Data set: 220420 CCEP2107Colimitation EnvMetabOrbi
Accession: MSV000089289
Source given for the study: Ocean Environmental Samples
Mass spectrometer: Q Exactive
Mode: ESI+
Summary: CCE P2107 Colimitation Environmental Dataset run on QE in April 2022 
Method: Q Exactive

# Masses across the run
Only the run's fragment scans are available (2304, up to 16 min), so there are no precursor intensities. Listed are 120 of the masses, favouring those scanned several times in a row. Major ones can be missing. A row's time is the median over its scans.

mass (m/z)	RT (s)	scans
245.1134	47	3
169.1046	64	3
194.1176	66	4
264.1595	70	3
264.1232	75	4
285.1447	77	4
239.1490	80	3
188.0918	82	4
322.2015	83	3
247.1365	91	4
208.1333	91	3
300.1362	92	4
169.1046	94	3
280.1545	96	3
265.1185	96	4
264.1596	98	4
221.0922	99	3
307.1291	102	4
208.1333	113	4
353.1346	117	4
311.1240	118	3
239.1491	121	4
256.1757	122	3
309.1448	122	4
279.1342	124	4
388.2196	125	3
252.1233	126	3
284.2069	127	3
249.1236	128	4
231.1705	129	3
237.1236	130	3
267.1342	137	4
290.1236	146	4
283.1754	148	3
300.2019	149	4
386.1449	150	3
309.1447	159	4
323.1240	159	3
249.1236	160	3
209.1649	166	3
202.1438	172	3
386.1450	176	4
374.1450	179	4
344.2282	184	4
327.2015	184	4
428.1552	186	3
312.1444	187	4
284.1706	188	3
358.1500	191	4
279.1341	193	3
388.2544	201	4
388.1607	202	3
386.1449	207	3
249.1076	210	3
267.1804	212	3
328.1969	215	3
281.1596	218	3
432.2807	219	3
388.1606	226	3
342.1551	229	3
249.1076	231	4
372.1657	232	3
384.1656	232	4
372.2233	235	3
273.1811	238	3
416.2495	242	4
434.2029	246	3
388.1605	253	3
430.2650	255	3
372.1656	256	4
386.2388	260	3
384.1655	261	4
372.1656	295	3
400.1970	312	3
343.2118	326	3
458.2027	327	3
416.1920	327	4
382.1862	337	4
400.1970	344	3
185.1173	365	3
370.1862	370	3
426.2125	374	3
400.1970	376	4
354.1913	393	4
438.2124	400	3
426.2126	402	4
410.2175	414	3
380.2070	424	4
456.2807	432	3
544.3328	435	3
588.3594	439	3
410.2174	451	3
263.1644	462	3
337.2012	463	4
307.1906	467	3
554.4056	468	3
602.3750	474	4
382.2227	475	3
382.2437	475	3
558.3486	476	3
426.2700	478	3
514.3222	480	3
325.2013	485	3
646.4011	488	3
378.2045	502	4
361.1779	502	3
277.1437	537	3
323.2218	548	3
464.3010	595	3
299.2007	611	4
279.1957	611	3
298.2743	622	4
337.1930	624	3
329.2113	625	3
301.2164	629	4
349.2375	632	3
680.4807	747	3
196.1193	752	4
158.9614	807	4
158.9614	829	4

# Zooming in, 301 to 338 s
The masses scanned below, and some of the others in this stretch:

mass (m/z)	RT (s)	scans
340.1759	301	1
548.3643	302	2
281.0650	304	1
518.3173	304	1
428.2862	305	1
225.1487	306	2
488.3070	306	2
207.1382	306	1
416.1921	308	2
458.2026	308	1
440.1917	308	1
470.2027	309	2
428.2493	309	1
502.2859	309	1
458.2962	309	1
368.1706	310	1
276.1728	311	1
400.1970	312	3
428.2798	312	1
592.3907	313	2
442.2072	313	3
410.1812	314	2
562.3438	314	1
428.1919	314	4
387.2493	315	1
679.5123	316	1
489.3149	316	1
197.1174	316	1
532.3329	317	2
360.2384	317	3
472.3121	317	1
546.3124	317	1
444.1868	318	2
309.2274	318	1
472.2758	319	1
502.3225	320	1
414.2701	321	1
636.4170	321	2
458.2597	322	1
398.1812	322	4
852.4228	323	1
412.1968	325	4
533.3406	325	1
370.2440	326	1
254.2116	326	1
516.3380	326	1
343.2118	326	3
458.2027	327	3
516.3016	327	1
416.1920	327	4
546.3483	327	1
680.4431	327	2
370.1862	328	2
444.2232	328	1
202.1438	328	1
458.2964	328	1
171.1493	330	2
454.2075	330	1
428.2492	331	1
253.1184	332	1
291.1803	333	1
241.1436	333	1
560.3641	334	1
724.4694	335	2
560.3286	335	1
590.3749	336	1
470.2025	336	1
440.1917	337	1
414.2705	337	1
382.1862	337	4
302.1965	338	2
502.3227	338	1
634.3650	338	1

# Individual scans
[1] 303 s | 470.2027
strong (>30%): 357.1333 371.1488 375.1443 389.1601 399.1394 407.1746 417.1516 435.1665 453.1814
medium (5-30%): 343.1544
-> Ion C22H32NO10+, likely [M+NH4]+ of C22H28O10; structure open. (p = 0.95).
Peaks: 435.1665 C22H27O9+ loss of H2O + NH3 | 389.1601 C21H25O7+ | 375.1443 C20H23O7+ | 371.1488 C21H23O6+ | 357.1333 C20H21O6+ | 343.1544 C20H23O5+

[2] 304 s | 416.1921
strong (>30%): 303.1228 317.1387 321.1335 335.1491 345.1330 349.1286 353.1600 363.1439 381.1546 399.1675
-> Ion C19H30NO9+, likely [M+NH4]+ of C19H26O9; structure open. (p = 0.90).
Peaks: 381.1546 C19H25O8+ loss of H2O + NH3 | 363.1439 C19H23O7+ loss of 2 H2O + NH3 | 353.1600 C18H25O7+ loss of CH5NO2 | 349.1286 C18H21O7+ | 345.1330 C19H21O6+ | 335.1491 C18H23O6+ | 321.1335 C17H21O6+ | 317.1387 C18H21O5+ | 303.1228 C17H19O5+

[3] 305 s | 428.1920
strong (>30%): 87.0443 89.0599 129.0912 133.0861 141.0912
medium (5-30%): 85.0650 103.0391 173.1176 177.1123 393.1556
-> Ion C20H30NO9+, likely [M+NH4]+ of C20H26O9; structure open. (p = 0.96).
Peaks: 393.1556 C20H25O8+ loss of H2O + NH3 | 177.1123 C8H17O4+ | 173.1176 C9H17O3+ | 141.0912 C8H13O2+ | 133.0861 C6H13O3+ | 129.0912 C7H13O2+ | 103.0391 C4H7O3+ | 89.0599 C4H9O2+ | 87.0443 C4H7O2+ | 85.0650 C5H9O+

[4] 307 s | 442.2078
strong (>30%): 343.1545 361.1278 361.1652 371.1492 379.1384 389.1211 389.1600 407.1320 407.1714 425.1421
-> Ion C21H32NO9+, likely [M+NH4]+ of C21H28O9; structure open. (p = 0.97).
Peaks: 407.1714 C21H27O8+ loss of H2O + NH3 | 389.1600 C21H25O7+ loss of 2 H2O + NH3 | 379.1384 C19H23O8+ | 371.1492 C21H23O6+ | 361.1652 C20H25O6+ | 361.1278 C19H21O7+ | 343.1545 C20H23O5+

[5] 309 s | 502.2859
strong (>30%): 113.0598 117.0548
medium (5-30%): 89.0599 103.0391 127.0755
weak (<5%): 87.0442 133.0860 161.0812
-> Ion C21H44NO12+, likely [M+NH4]+ of C21H40O12; structure open. (p = 0.93).
Peaks: 127.0755 C7H11O2+ | 117.0548 C5H9O3+ | 113.0598 C6H9O2+ | 103.0391 C4H7O3+ | 89.0599 C4H9O2+

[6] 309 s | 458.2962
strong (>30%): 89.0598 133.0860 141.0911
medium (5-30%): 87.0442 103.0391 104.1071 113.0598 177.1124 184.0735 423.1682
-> Ion C20H44NO10+, likely [M+NH4]+ of C20H40O10; structure open. (p = 0.85).
Peaks: 177.1124 C8H17O4+ | 141.0911 C8H13O2+ | 133.0860 C6H13O3+ | 113.0598 C6H9O2+ | 103.0391 C4H7O3+ | 89.0598 C4H9O2+ | 87.0442 C4H7O2+

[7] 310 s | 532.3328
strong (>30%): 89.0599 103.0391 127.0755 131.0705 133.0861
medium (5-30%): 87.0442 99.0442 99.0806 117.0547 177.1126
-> Ion C23H50NO12+, likely [M+NH4]+ of C23H46O12; structure open. (p = 0.97).
Peaks: 177.1126 C8H17O4+ | 133.0861 C6H13O3+ | 131.0705 C6H11O3+ | 127.0755 C7H11O2+ | 117.0547 C5H9O3+ | 103.0391 C4H7O3+ | 99.0806 C6H11O+ | 99.0442 C5H7O2+ | 89.0599 C4H9O2+ | 87.0442 C4H7O2+

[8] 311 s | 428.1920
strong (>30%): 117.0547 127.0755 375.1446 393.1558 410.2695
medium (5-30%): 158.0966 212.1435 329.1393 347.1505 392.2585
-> Ion formula C20H30NO9+; adduct and structure open. (p = 1.00).
Peaks: 393.1558 C20H25O8+ loss of H2O + NH3 | 375.1446 C20H23O7+ loss of 2 H2O + NH3 | 329.1393 C19H21O5+ | 212.1435 C15H18N+ | 158.0966 C11H12N+ | 127.0755 C7H11O2+ | 117.0547 C5H9O3+

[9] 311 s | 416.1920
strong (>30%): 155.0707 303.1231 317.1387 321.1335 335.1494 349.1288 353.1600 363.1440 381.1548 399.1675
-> Ion C19H30NO9+, likely [M+NH4]+ of C19H26O9; structure open. (p = 0.90).
Peaks: 381.1548 C19H25O8+ loss of H2O + NH3 | 363.1440 C19H23O7+ loss of 2 H2O + NH3 | 353.1600 C18H25O7+ loss of CH5NO2 | 349.1288 C18H21O7+ | 335.1494 C18H23O6+ | 321.1335 C17H21O6+ | 317.1387 C18H21O5+ | 303.1231 C17H19O5+ | 155.0707 C8H11O3+

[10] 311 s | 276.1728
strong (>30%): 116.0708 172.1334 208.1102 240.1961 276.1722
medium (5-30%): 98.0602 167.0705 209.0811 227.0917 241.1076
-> Precursor loses HCl to 240.1961, C5H8 to 208.1102. Small ions: 172.1334 C9H18NO2+, 116.0708 C5H10NO2+, 98.0602 C5H8NO+.

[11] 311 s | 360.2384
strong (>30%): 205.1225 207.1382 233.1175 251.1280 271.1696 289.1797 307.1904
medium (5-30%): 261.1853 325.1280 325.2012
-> Ion C18H34NO6+, likely [M+NH4]+ of C18H30O6; structure open. (p = 0.90).
Peaks: 325.2012 C18H29O5+ loss of H2O + NH3 | 307.1904 C18H27O4+ loss of 2 H2O + NH3 | 289.1797 C18H25O3+ | 271.1696 C18H23O2+ | 261.1853 C17H25O2+

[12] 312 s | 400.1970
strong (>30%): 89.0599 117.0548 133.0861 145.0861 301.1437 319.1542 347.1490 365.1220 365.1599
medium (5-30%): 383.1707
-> Ion C19H30NO8+, likely [M+NH4]+ of C19H26O8; structure open. (p = 0.96).
Peaks: 383.1707 C19H27O8+ loss of NH3 | 365.1599 C19H25O7+ loss of H2O + NH3 | 347.1490 C19H23O6+ loss of 2 H2O + NH3 | 319.1542 C18H23O5+ | 301.1437 C18H21O4+ | 145.0861 C7H13O3+ | 133.0861 C6H13O3+ | 117.0548 C5H9O3+ | 89.0599 C4H9O2+

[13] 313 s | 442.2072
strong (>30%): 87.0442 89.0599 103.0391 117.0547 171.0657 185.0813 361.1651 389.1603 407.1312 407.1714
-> Ion C21H32NO9+, likely [M+NH4]+ of C21H28O9; structure open. (p = 0.96).
Peaks: 407.1714 C21H27O8+ loss of H2O + NH3 | 389.1603 C21H25O7+ loss of 2 H2O + NH3 | 361.1651 C20H25O6+ | 185.0813 C9H13O4+ | 171.0657 C8H11O4+ | 117.0547 C5H9O3+ | 103.0391 C4H7O3+ | 89.0599 C4H9O2+ | 87.0442 C4H7O2+

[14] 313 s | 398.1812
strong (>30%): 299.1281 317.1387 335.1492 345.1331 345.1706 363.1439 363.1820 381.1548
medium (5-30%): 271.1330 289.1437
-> Ion C19H28NO8+, likely [M+NH4]+ of C19H24O8; structure open. (p = 0.99).
Peaks: 381.1548 C19H25O8+ loss of NH3 | 363.1439 C19H23O7+ loss of H2O + NH3 | 345.1331 C19H21O6+ loss of 2 H2O + NH3 | 335.1492 C18H23O6+ loss of CH5NO2 | 317.1387 C18H21O5+ | 299.1281 C18H19O4+ | 289.1437 C17H21O4+ | 271.1330 C17H19O3+

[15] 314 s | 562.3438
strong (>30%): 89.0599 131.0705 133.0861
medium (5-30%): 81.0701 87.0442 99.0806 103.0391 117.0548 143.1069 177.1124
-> Ion C24H52NO13+, likely [M+NH4]+ of C24H48O13; structure open. (p = 0.98).
Peaks: 177.1124 C8H17O4+ | 143.1069 C8H15O2+ | 133.0861 C6H13O3+ | 131.0705 C6H11O3+ | 117.0548 C5H9O3+ | 103.0391 C4H7O3+ | 99.0806 C6H11O+ | 89.0599 C4H9O2+ | 87.0442 C4H7O2+ | 81.0701 C6H9+

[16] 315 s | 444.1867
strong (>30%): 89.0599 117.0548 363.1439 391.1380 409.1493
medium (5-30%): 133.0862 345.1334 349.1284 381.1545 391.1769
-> Ion C20H30NO10+, likely [M+NH4]+ of C20H26O10; structure open. (p = 0.75).
Peaks: 409.1493 C20H25O9+ loss of H2O + NH3 | 391.1380 C20H23O8+ loss of 2 H2O + NH3 | 381.1545 C19H25O8+ loss of CH5NO2 | 363.1439 C19H23O7+ | 349.1284 C18H21O7+ | 345.1334 C19H21O6+ | 133.0862 C6H13O3+ | 117.0548 C5H9O3+ | 89.0599 C4H9O2+

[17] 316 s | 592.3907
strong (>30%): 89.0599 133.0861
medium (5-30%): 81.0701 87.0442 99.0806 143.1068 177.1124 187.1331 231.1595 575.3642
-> Ion C26H58NO13+, likely [M+NH4]+ of C26H54O13; structure open. (p = 0.99). Likely class: Organooxygen compounds.
Peaks: 575.3642 C26H55O13+ loss of NH3 | 231.1595 C12H23O4+ | 187.1331 C10H19O3+ | 177.1124 C8H17O4+ | 143.1068 C8H15O2+ | 133.0861 C6H13O3+ | 99.0806 C6H11O+ | 89.0599 C4H9O2+ | 87.0442 C4H7O2+ | 81.0701 C6H9+

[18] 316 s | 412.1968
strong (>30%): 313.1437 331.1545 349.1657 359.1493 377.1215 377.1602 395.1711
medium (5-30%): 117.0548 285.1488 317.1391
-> Ion C20H30NO8+, likely [M+NH4]+ of C20H26O8; structure open. (p = 0.96).
Peaks: 395.1711 C20H27O8+ loss of NH3 | 377.1602 C20H25O7+ loss of H2O + NH3 | 359.1493 C20H23O6+ loss of 2 H2O + NH3 | 349.1657 C19H25O6+ loss of CH5NO2 | 331.1545 C19H23O5+ | 317.1391 C18H21O5+ | 313.1437 C19H21O4+ | 285.1488 C18H21O3+ | 117.0548 C5H9O3+

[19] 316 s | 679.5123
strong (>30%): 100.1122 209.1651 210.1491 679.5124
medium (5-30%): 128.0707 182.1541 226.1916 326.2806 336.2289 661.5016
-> [M+H]+ of C36H66N6O6; a weak lead is O=C1CCCCC(=O)NCCCCCCNC(=O)CCCCC(=O)NCCCCCCNC(=O)CCCCC(=O)NCCCCCCN1 or something close to it. (p = 0.51). Likely class: Lactams.
Possible structures for C36H66N6O6 [M+H]+ (probability): O=C1CCCCC(=O)NCCCCCCNC(=O)CCCCC(=O)NCCCCCCNC(=O)CCCCC(=O)NCCCCCCN1 (35%) | something else (65%)
Peaks: 679.5124 C36H67N6O6+ (precursor) | 661.5016 C36H65N6O5+ loss of H2O | 336.2289 C18H30N3O3+ | 326.2806 C18H36N3O2+ | 226.1916 C12H24N3O+ | 210.1491 C12H20NO2+ | 209.1651 C12H21N2O+ | 182.1541 C11H20NO+ | 128.0707 C6H10NO2+ | 100.1122 C6H14N+

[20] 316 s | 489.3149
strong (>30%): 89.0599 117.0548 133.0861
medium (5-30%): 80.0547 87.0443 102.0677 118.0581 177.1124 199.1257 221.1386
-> Small ions: 133.0861 C6H13O3+, 117.0548 C5H9O3+, 89.0599 C4H9O2+, 87.0443 C4H7O2+. Often a marker: 133.0861 (polyethylene glycol unit), 89.0599 (polyethylene glycol unit); isomers are possible.

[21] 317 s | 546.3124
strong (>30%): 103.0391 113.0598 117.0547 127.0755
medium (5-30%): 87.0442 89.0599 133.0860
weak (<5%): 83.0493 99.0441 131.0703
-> Ion C23H48NO13+, likely [M+NH4]+ of C23H44O13; structure open. (p = 0.97).
Peaks: 133.0860 C6H13O3+ | 131.0703 C6H11O3+ | 127.0755 C7H11O2+ | 117.0547 C5H9O3+ | 113.0598 C6H9O2+ | 103.0391 C4H7O3+ | 89.0599 C4H9O2+ | 87.0442 C4H7O2+

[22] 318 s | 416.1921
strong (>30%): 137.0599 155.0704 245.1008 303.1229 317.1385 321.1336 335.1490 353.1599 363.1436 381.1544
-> Ion C19H30NO9+, likely [M+NH4]+ of C19H26O9; structure open. (p = 0.91).
Peaks: 381.1544 C19H25O8+ loss of H2O + NH3 | 363.1436 C19H23O7+ loss of 2 H2O + NH3 | 353.1599 C18H25O7+ loss of CH5NO2 | 335.1490 C18H23O6+ | 321.1336 C17H21O6+ | 317.1385 C18H21O5+ | 303.1229 C17H19O5+ | 155.0704 C8H11O3+ | 137.0599 C8H9O2+

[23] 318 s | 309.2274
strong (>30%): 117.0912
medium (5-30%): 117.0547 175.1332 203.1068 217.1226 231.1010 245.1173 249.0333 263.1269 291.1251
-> [M+H]+ of C15H32O6; a weak lead is PPG (5), CC(O)COC(C)COC(C)COC(C)COC(C)CO or something close to it. (p = 0.56).
Peaks: 175.1332 C9H19O3+ | 117.0912 C6H13O2+ | 117.0547 C5H9O3+

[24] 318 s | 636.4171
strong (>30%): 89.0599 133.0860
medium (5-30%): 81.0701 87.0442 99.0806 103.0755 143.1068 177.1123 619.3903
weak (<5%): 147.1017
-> Ion C28H62NO14+, likely [M+NH4]+ of C28H58O14; structure open. (p = 0.99).
Peaks: 619.3903 C28H59O14+ loss of NH3 | 177.1123 C8H17O4+ | 147.1017 C7H15O3+ | 143.1068 C8H15O2+ | 133.0860 C6H13O3+ | 103.0755 C5H11O2+ | 99.0806 C6H11O+ | 89.0599 C4H9O2+ | 87.0442 C4H7O2+ | 81.0701 C6H9+

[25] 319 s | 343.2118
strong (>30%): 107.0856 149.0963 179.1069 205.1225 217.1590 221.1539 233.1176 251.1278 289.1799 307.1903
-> Ion formula C18H31O6+; adduct and structure open. (p = 1.00).
Peaks: 307.1903 C18H27O4+ loss of 2 H2O | 289.1799 C18H25O3+ loss of 3 H2O | 221.1539 C14H21O2+ | 217.1590 C15H21O+ | 179.1069 C11H15O2+ | 149.0963 C10H13O+ | 107.0856 C8H11+

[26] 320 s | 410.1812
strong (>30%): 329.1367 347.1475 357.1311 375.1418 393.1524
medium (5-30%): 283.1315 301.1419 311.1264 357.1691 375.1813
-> Ion formula C20H28NO8+; adduct and structure open. A better scan would help confirm this.

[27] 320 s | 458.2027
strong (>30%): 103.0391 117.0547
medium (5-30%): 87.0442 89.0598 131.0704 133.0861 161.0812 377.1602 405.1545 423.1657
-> Ion C21H32NO10+, likely [M+NH4]+ of C21H28O10; structure open. (p = 0.94).
Peaks: 423.1657 C21H27O9+ loss of H2O + NH3 | 405.1545 C21H25O8+ loss of 2 H2O + NH3 | 377.1602 C20H25O7+ | 161.0812 C7H13O4+ | 133.0861 C6H13O3+ | 131.0704 C6H11O3+ | 117.0547 C5H9O3+ | 103.0391 C4H7O3+ | 89.0598 C4H9O2+ | 87.0442 C4H7O2+

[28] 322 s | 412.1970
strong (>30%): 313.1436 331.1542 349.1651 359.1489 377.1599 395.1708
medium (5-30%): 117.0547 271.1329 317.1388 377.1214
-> Ion C20H30NO8+, likely [M+NH4]+ of C20H26O8; structure open. (p = 0.97).
Peaks: 395.1708 C20H27O8+ loss of NH3 | 377.1599 C20H25O7+ loss of H2O + NH3 | 359.1489 C20H23O6+ loss of 2 H2O + NH3 | 349.1651 C19H25O6+ loss of CH5NO2 | 331.1542 C19H23O5+ | 317.1388 C18H21O5+ | 313.1436 C19H21O4+ | 271.1329 C17H19O3+ | 117.0547 C5H9O3+

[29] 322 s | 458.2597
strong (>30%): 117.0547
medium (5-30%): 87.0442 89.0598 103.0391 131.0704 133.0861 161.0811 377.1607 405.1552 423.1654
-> Ion C19H40NO11+, likely [M+NH4]+ of C19H36O11; structure open. A better scan would help confirm this. (p = 0.92).
Possible structures (probability): COC(=O)CCOCCOCCOCCOCCOCCOCCOCC(=O)OC as [M+NH4]+ (4%) | COC(=O)COCCOCCOCCOCCOCCOCCOCCOC(C)=O as [M+NH4]+ (4%) | NOCCOCCOCCOCCOCCOCCOCCOCCOCCC(=O)O as [M+H]+ (3%) | something else (89%)
Peaks: 161.0811 C7H13O4+ | 133.0861 C6H13O3+ | 131.0704 C6H11O3+ | 117.0547 C5H9O3+ | 103.0391 C4H7O3+ | 89.0598 C4H9O2+ | 87.0442 C4H7O2+

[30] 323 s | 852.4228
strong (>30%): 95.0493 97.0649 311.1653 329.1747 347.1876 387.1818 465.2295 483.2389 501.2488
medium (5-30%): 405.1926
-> Small ions: 97.0649 C6H9O+, 95.0493 C6H7O+.

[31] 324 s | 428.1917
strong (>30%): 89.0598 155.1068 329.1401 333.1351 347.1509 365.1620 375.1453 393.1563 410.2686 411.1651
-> Ion C20H30NO9+, likely [M+NH4]+ of C20H26O9; structure open.

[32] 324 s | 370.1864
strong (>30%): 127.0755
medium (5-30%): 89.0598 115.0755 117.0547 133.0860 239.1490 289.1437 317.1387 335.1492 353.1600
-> Ion C18H28NO7+, likely [M+NH4]+ of C18H24O7; structure open. (p = 0.98).
Peaks: 353.1600 C18H25O7+ loss of NH3 | 335.1492 C18H23O6+ loss of H2O + NH3 | 317.1387 C18H21O5+ loss of 2 H2O + NH3 | 289.1437 C17H21O4+ | 239.1490 C10H23O6+ | 133.0860 C6H13O3+ | 127.0755 C7H11O2+ | 117.0547 C5H9O3+ | 115.0755 C6H11O2+ | 89.0598 C4H9O2+

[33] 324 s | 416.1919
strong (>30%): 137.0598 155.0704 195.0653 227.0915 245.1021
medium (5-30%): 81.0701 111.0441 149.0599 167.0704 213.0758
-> Ion C19H30NO9+, likely [M+NH4]+ of C19H26O9; structure open. (p = 0.99).
Peaks: 245.1021 C11H17O6+ | 227.0915 C11H15O5+ | 213.0758 C10H13O5+ | 195.0653 C10H11O4+ | 167.0704 C9H11O3+ | 155.0704 C8H11O3+ | 149.0599 C9H9O2+ | 137.0598 C8H9O2+ | 111.0441 C6H7O2+ | 81.0701 C6H9+

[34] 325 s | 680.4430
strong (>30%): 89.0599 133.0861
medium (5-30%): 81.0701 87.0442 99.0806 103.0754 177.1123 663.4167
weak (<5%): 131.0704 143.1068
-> [M+NH4]+ of C30H62O15; a weak lead is OCCOCCOCCOCCOCCOCCOCCCCOCCOCCOCCOCCOCCOCCOCCO or something close to it. (p = 0.52). Likely class: Organooxygen compounds.
Peaks: 663.4167 C30H63O15+ loss of NH3 | 177.1123 C8H17O4+ | 143.1068 C8H15O2+ | 133.0861 C6H13O3+ | 131.0704 C6H11O3+ | 103.0754 C5H11O2+ | 99.0806 C6H11O+ | 89.0599 C4H9O2+ | 87.0442 C4H7O2+ | 81.0701 C6H9+

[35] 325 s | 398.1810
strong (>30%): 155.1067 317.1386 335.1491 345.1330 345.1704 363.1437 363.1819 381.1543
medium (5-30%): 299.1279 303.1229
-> Ion C19H28NO8+, likely [M+NH4]+ of C19H24O8; structure open. (p = 0.96).
Peaks: 381.1543 C19H25O8+ loss of NH3 | 363.1437 C19H23O7+ loss of H2O + NH3 | 345.1330 C19H21O6+ loss of 2 H2O + NH3 | 335.1491 C18H23O6+ loss of CH5NO2 | 317.1386 C18H21O5+ | 303.1229 C17H19O5+ | 299.1279 C18H19O4+ | 155.1067 C9H15O2+

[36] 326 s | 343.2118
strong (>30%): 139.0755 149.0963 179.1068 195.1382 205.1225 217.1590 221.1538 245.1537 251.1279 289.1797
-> Ion formula C18H31O6+; adduct and structure open. (p = 1.00).
Peaks: 289.1797 C18H25O3+ loss of 3 H2O | 245.1537 C16H21O2+ | 221.1538 C14H21O2+ | 217.1590 C15H21O+ | 195.1382 C12H19O2+ | 179.1068 C11H15O2+ | 149.0963 C10H13O+ | 139.0755 C8H11O2+

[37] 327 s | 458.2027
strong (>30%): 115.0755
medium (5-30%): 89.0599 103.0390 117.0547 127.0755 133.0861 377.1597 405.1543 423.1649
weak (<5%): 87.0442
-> Ion formula probably C21H32NO10+. (p = 0.56).
Peaks: 423.1649 C21H27O9+ loss of H2O + NH3 | 405.1543 C21H25O8+ loss of 2 H2O + NH3 | 377.1597 C20H25O7+ | 133.0861 C6H13O3+ | 127.0755 C7H11O2+ | 117.0547 C5H9O3+ | 115.0755 C6H11O2+ | 103.0390 C4H7O3+ | 89.0599 C4H9O2+ | 87.0442 C4H7O2+

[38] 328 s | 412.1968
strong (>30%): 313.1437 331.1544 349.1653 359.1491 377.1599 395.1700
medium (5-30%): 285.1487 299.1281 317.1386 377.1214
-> Ion C20H30NO8+, likely [M+NH4]+ of C20H26O8; structure open. (p = 0.97).
Peaks: 395.1700 C20H27O8+ loss of NH3 | 377.1599 C20H25O7+ loss of H2O + NH3 | 359.1491 C20H23O6+ loss of 2 H2O + NH3 | 349.1653 C19H25O6+ loss of CH5NO2 | 331.1544 C19H23O5+ | 317.1386 C18H21O5+ | 313.1437 C19H21O4+ | 299.1281 C18H19O4+ | 285.1487 C18H21O3+

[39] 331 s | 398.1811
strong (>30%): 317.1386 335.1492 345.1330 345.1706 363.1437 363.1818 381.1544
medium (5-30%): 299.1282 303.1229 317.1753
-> Ion C19H28NO8+, likely [M+NH4]+ of C19H24O8; structure open. (p = 0.97).
Peaks: 381.1544 C19H25O8+ loss of NH3 | 363.1437 C19H23O7+ loss of H2O + NH3 | 345.1330 C19H21O6+ loss of 2 H2O + NH3 | 335.1492 C18H23O6+ loss of CH5NO2 | 317.1386 C18H21O5+ | 303.1229 C17H19O5+ | 299.1282 C18H19O4+

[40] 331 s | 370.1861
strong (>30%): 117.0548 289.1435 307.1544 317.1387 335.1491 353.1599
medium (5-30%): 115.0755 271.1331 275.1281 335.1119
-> Ion C18H28NO7+, likely [M+NH4]+ of C18H24O7; structure open. (p = 0.95).
Peaks: 353.1599 C18H25O7+ loss of NH3 | 335.1491 C18H23O6+ loss of H2O + NH3 | 317.1387 C18H21O5+ loss of 2 H2O + NH3 | 307.1544 C17H23O5+ loss of CH5NO2 | 289.1435 C17H21O4+ | 275.1281 C16H19O4+ | 271.1331 C17H19O3+ | 117.0548 C5H9O3+ | 115.0755 C6H11O2+

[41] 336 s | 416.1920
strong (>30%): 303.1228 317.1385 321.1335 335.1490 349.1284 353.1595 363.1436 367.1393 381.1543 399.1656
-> Ion C19H30NO9+, likely [M+NH4]+ of C19H26O9; structure open. (p = 0.98).
Peaks: 399.1656 C19H27O9+ loss of NH3 | 381.1543 C19H25O8+ loss of H2O + NH3 | 367.1393 C18H23O8+ | 363.1436 C19H23O7+ loss of 2 H2O + NH3 | 353.1595 C18H25O7+ loss of CH5NO2 | 349.1284 C18H21O7+ | 335.1490 C18H23O6+ | 321.1335 C17H21O6+ | 317.1385 C18H21O5+ | 303.1228 C17H19O5+

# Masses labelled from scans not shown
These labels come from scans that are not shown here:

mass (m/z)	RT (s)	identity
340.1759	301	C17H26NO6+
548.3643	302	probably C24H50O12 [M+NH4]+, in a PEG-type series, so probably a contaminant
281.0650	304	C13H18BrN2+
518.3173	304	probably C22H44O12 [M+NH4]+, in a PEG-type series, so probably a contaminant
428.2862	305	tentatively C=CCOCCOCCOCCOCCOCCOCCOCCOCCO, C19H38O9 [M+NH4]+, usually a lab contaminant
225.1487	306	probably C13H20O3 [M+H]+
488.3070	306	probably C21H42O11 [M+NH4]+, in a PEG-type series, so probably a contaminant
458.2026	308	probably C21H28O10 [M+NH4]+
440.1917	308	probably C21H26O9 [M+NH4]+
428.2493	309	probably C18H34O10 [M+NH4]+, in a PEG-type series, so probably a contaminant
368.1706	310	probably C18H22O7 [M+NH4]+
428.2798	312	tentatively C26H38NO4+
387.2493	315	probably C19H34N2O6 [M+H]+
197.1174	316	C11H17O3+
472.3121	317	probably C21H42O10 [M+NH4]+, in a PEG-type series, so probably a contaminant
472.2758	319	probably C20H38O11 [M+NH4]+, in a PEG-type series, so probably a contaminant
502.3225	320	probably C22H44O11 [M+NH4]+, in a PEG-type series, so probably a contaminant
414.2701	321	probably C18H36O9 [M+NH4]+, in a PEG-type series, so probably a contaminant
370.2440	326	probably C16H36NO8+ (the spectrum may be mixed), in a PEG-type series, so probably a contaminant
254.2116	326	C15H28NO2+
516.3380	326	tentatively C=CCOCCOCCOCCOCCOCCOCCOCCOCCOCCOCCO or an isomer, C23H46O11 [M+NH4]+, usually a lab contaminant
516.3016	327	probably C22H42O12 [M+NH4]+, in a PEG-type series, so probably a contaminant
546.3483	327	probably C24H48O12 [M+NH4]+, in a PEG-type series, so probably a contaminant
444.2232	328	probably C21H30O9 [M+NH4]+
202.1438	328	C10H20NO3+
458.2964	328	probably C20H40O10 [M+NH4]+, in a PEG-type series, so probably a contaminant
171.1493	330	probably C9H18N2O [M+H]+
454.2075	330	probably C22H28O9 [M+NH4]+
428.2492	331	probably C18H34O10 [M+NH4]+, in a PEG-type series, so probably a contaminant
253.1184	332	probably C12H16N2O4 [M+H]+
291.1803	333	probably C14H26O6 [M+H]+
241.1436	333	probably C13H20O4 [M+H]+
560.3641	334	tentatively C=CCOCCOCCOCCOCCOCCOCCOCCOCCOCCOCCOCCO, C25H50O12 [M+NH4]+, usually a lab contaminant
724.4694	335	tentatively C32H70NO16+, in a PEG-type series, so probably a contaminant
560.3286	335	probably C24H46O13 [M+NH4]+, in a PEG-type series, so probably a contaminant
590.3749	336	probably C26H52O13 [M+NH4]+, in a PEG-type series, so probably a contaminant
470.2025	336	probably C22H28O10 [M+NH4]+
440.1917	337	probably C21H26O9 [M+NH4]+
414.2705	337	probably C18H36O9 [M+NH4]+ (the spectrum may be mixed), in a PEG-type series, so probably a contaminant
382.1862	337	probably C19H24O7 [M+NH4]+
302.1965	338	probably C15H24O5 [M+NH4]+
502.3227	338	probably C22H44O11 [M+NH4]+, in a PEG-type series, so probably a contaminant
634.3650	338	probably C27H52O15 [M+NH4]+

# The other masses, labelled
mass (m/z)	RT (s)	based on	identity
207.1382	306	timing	probably [M+H-H2O]+ of the molecule that gives 225.1487 (C13H20O3)
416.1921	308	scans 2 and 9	probably C19H26O9 [M+NH4]+
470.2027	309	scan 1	probably C22H28O10 [M+NH4]+
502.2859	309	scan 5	probably C21H40O12 [M+NH4]+, in a PEG-type series, so probably a contaminant
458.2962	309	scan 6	probably C20H40O10 [M+NH4]+, in a PEG-type series, so probably a contaminant
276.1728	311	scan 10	unassigned
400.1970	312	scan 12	probably C19H26O8 [M+NH4]+
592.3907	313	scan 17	probably C26H54O13 [M+NH4]+, in a PEG-type series, so probably a contaminant
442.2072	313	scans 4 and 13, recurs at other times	probably C21H28O9 [M+NH4]+ (perhaps background, or a peak's tail)
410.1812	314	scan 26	probably C20H28NO8+
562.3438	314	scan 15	probably C24H48O13 [M+NH4]+, in a PEG-type series, so probably a contaminant
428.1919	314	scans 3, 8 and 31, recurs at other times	probably C20H26O9 [M+NH4]+ (perhaps background, or a peak's tail)
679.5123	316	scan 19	tentatively O=C1CCCCC(=O)NCCCCCCNC(=O)CCCCC(=O)NCCCCCCNC(=O)CCCCC(=O)NCCCCCCN1 or an isomer, C36H66N6O6 [M+H]+, usually a lab contaminant
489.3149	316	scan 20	unassigned
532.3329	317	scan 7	probably C23H46O12 [M+NH4]+, in a PEG-type series, so probably a contaminant
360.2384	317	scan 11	probably C18H30O6 [M+NH4]+
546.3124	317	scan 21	probably C23H44O13 [M+NH4]+, in a PEG-type series, so probably a contaminant
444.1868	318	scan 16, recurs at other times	probably C20H26O10 [M+NH4]+ (perhaps background, or a peak's tail)
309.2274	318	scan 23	tentatively PPG (5) or an isomer, C15H32O6 [M+H]+, usually a lab contaminant
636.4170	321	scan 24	probably C28H58O14 [M+NH4]+, in a PEG-type series, so probably a contaminant
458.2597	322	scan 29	probably C19H36O11 [M+NH4]+, in a PEG-type series, so probably a contaminant
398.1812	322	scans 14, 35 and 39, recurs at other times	probably C19H24O8 [M+NH4]+ (perhaps background, or a peak's tail)
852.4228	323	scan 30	unassigned
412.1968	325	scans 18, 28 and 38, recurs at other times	probably C20H26O8 [M+NH4]+ (perhaps background, or a peak's tail)
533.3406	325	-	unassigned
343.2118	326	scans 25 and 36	C18H31O6+
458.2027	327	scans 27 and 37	probably C21H28O10 [M+NH4]+
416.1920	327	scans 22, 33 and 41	probably C19H26O9 [M+NH4]+
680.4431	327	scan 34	tentatively OCCOCCOCCOCCOCCOCCOCCCCOCCOCCOCCOCCOCCOCCOCCO or an isomer, C30H62O15 [M+NH4]+, usually a lab contaminant
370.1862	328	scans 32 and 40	probably C18H24O7 [M+NH4]+

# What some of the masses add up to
- At 306 s, 2 masses probably come from one molecule, C13H20O3: 225.1487 [M+H]+ and 207.1382 [M+H-H2O]+.